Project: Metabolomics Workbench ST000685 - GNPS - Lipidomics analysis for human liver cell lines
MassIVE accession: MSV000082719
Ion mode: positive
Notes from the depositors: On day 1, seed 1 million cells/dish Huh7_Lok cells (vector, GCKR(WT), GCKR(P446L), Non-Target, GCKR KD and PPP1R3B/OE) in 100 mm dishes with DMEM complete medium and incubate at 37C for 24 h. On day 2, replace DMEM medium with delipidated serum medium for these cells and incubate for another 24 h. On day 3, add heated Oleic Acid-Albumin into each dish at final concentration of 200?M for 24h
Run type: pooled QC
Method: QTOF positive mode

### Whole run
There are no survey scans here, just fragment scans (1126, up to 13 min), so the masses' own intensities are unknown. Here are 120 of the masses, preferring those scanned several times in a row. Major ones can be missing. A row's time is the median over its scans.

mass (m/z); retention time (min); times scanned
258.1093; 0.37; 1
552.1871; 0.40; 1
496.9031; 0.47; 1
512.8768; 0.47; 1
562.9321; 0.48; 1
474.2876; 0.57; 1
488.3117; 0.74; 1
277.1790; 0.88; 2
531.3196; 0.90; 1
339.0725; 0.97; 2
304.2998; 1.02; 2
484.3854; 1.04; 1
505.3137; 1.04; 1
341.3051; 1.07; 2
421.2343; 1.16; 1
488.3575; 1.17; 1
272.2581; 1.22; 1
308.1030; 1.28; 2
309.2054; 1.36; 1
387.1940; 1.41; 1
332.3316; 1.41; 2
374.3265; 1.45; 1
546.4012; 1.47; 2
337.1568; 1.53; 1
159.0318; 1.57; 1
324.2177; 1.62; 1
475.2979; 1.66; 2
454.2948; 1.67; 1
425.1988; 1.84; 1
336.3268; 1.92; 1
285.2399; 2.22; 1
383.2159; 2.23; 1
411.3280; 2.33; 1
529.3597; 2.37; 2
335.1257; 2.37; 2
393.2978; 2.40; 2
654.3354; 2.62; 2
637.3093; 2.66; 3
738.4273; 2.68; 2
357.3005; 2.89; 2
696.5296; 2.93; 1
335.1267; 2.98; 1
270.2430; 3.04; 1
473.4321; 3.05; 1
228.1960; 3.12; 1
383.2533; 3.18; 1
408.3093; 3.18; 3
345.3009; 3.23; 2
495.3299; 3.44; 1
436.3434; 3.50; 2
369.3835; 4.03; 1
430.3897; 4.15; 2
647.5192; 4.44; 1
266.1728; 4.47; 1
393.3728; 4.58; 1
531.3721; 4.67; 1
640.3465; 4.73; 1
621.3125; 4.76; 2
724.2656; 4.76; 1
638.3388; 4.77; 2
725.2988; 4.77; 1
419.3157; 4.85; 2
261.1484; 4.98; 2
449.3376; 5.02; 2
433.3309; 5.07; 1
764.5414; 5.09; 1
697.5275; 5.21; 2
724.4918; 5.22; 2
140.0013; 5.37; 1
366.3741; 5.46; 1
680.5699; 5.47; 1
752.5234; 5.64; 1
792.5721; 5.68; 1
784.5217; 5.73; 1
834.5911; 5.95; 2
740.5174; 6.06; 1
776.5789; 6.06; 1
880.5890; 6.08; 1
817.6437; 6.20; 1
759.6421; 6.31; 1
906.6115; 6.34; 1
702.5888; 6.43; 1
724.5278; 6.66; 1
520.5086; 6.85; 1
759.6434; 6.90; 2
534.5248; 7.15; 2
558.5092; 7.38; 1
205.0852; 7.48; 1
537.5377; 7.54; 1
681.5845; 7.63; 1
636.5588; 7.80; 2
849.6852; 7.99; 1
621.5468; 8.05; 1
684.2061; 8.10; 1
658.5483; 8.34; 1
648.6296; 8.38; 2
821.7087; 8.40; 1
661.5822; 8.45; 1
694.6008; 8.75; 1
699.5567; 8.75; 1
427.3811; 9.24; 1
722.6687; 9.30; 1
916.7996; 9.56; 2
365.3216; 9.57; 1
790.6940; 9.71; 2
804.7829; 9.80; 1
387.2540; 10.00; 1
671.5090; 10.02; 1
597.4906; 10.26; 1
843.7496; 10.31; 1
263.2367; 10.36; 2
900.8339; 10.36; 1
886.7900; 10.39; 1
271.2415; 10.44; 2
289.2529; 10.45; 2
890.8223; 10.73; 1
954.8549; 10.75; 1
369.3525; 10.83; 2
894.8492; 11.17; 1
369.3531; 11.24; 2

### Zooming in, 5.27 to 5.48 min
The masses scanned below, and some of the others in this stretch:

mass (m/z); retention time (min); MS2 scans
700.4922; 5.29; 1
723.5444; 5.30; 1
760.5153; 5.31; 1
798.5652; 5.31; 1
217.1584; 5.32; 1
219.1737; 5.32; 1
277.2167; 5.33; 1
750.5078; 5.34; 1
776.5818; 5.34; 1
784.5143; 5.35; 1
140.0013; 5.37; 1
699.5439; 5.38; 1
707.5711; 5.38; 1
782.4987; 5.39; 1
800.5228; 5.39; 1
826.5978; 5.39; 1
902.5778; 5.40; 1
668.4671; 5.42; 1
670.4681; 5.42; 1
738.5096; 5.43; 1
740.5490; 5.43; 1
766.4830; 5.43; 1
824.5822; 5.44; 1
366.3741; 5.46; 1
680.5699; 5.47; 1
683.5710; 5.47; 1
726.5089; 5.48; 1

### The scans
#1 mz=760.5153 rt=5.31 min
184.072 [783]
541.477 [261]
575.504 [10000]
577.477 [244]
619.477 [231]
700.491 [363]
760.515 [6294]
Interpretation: Fragments are those of a phosphatidylserine. Mass fits PS 34:2, C40H74NO10P, as [M+H]+. Only the total of carbons and double bonds is known.

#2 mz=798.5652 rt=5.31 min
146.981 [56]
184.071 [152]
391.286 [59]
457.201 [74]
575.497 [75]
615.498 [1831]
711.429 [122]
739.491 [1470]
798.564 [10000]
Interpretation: Losses from the precursor: C3H9N to 739.491. Likely the lipid PC 34:1;O (C42H82NO9P, [M+Na]+). Estimated probability 0.81.

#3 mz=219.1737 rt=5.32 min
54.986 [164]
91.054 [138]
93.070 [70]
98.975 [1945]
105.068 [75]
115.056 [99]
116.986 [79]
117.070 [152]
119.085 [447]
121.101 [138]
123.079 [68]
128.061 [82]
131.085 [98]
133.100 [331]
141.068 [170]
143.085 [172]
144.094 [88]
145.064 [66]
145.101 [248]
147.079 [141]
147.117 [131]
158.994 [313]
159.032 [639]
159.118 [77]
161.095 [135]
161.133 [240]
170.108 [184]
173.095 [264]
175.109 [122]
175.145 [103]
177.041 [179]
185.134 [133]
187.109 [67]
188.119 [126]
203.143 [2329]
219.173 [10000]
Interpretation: Ion formula C15H23O+; adduct and structure open. Possibly formed in the source. Estimated probability 1.00.

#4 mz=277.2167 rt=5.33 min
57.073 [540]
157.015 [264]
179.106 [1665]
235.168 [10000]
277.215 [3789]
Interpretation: Ion C18H29O2+, likely [M+H]+ of C18H28O2; structure open. Estimated probability 0.97.

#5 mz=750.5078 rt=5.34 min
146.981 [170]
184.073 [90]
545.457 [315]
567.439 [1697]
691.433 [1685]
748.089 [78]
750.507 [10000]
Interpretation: Ion C40H74NNaO8P+, likely [M+Na]+ of C40H74NO8P; structure open. Estimated probability 0.98. Likely class: Glycerophospholipids.

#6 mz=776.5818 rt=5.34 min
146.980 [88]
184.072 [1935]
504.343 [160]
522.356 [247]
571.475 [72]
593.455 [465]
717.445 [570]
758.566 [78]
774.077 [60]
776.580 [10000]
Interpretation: Comes out with scan 2, and together they fit one molecule, C42H82NO9P, as [M+Na]+ there and [M+H]+ here. Tentatively the lipid PC 34:1;O (C42H82NO9P, [M+H]+). Estimated probability 0.62.

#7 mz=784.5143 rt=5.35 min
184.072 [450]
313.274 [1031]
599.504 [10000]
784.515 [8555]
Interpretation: Lipid: PS 36:4 (C42H74NO10P, [M+H]+). Sum composition; the individual chains are not resolved.

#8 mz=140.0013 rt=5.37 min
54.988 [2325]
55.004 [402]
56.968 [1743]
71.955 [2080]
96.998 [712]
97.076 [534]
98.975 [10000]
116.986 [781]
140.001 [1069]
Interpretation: Likely inorganic or metal-containing ion. Estimated probability 0.80.

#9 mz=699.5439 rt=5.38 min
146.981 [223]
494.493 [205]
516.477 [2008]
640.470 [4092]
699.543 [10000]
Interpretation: Losses from the precursor: C3H9N to 640.470. Ion C37H77N2NaO6P+, likely [M+Na]+ of C37H77N2O6P; structure open. Estimated probability 0.96.

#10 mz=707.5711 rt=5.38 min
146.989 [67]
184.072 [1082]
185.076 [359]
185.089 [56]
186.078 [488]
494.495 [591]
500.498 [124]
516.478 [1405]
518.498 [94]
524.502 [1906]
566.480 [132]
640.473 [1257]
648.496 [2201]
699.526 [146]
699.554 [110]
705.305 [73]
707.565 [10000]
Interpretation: Losses from the precursor: C3H9N to 648.496. Tentatively the lipid SM 33:0;O3 (C38H79N2O7P, [M+H]+). Estimated probability 0.59.

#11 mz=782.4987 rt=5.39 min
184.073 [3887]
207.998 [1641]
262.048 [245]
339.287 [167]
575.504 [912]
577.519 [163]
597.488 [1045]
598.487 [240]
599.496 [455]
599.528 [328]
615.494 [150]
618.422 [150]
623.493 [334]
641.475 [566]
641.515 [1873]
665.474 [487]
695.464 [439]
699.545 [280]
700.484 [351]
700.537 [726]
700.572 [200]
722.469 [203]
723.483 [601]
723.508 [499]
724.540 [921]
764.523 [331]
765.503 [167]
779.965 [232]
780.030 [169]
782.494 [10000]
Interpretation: Appears at about the same time as scan 1, and the two masses fit one molecule, C40H74NO10P, as [M+H]+ there and [M+Na]+ here. The ion is then C40H74NNaO10P+.

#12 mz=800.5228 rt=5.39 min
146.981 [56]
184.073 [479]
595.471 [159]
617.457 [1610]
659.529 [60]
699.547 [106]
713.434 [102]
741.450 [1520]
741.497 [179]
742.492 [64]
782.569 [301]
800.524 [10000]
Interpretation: Tentatively the lipid PC 36:6 (C44H76NO8P, [M+Na]+). Estimated probability 0.59.

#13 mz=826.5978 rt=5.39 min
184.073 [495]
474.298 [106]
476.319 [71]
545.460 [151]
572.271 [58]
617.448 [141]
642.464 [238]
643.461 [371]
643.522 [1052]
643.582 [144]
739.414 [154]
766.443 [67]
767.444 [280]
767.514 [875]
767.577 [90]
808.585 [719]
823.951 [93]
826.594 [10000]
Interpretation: Losses from the precursor: H2O to 808.585, C3H9N to 767.514. Tentatively the lipid PC 38:4;O (C46H84NO9P, [M+H]+). This ion alone may not settle the call. Estimated probability 0.68.

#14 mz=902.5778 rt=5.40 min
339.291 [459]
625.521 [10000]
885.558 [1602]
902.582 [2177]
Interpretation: Ion C47H85NO13P+, likely [M+NH4]+ of C47H81O13P; structure open. Estimated probability 0.97. Likely class: Glycerophospholipids.

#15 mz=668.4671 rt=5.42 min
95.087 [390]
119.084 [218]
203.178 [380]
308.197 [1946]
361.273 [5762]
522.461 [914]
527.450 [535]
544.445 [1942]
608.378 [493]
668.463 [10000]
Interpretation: Tentatively the lipid PE O-32:5 (C37H66NO7P, [M+H]+). Estimated probability 0.60.

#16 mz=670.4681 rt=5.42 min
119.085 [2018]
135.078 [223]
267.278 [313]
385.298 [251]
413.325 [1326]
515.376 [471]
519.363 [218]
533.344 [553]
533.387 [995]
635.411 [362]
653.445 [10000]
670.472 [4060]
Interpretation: Ion C40H64NO7+, likely [M+NH4]+ of C40H60O7; structure open. Estimated probability 0.79.

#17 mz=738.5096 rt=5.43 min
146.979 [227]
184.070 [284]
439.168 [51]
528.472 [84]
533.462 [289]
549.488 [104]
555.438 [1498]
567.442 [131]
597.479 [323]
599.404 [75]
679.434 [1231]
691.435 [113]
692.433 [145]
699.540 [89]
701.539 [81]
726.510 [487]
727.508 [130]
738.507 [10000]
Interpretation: Losses from the precursor: C3H9N to 679.434. Ion C39H74NNaO8P+, likely [M+Na]+ of C39H74NO8P; structure open. Estimated probability 0.90. Likely class: Glycerophospholipids.

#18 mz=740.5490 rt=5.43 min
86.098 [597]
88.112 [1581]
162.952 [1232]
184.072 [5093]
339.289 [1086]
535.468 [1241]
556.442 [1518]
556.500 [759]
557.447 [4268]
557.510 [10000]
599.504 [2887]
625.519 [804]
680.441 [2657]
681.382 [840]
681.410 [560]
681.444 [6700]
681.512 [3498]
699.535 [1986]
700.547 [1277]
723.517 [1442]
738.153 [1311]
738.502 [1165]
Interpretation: Losses from the precursor: NH3 to 723.517. Fragments with one fitting formula: 88.112 C5H14N+.

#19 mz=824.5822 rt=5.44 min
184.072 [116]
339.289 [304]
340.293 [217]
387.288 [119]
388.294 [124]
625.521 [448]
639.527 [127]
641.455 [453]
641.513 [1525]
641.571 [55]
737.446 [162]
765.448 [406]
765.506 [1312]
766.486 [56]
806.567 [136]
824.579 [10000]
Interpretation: Losses from the precursor: C3H9N to 765.506. Tentatively the lipid PC 36:2;O (C44H84NO9P, [M+Na]+). Estimated probability 0.68.

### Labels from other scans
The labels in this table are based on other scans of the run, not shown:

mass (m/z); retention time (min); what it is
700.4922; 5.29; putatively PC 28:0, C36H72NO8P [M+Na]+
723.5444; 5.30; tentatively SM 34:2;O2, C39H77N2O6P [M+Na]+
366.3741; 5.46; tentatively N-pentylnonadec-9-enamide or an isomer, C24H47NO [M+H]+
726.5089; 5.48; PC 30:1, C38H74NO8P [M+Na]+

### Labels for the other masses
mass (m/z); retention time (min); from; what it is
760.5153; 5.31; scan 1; PS 34:2, C40H74NO10P [M+H]+
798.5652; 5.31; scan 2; likely PC 34:1;O, C42H82NO9P [M+Na]+
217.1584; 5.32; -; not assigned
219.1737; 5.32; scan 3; C15H23O+
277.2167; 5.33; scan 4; probably C18H28O2 [M+H]+
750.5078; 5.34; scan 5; probably C40H74NO8P [M+Na]+
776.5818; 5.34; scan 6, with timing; probably [M+H]+ of the molecule that gives 798.5652 (likely PC 34:1;O)
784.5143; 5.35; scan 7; PS 36:4, C42H74NO10P [M+H]+
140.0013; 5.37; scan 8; probably an inorganic or metal-containing ion
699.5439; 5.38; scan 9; probably C37H77N2O6P [M+Na]+
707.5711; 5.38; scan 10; tentatively SM 33:0;O3, C38H79N2O7P [M+H]+
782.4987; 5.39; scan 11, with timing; probably [M+Na]+ of the molecule that gives 760.5153 (PS 34:2)
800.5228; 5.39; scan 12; tentatively PC 36:6, C44H76NO8P [M+Na]+
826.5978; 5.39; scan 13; tentatively PC 38:4;O, C46H84NO9P [M+H]+
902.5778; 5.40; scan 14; probably C47H81O13P [M+NH4]+
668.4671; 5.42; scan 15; tentatively PE O-32:5, C37H66NO7P [M+H]+
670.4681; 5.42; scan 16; probably C40H60O7 [M+NH4]+
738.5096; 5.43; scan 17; probably C39H74NO8P [M+Na]+
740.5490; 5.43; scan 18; not assigned
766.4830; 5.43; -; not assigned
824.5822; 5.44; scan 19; tentatively PC 36:2;O, C44H84NO9P [M+Na]+
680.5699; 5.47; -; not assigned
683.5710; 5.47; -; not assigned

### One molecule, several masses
- At 5.31 min, 2 masses probably come from one molecule, PS 34:2 (C40H74NO10P): 760.5153 [M+H]+ and 782.4987 [M+Na]+.
- At 5.31 min, 2 masses probably come from one molecule, likely PC 34:1;O (C42H82NO9P): 798.5652 [M+Na]+ and 776.5818 [M+H]+.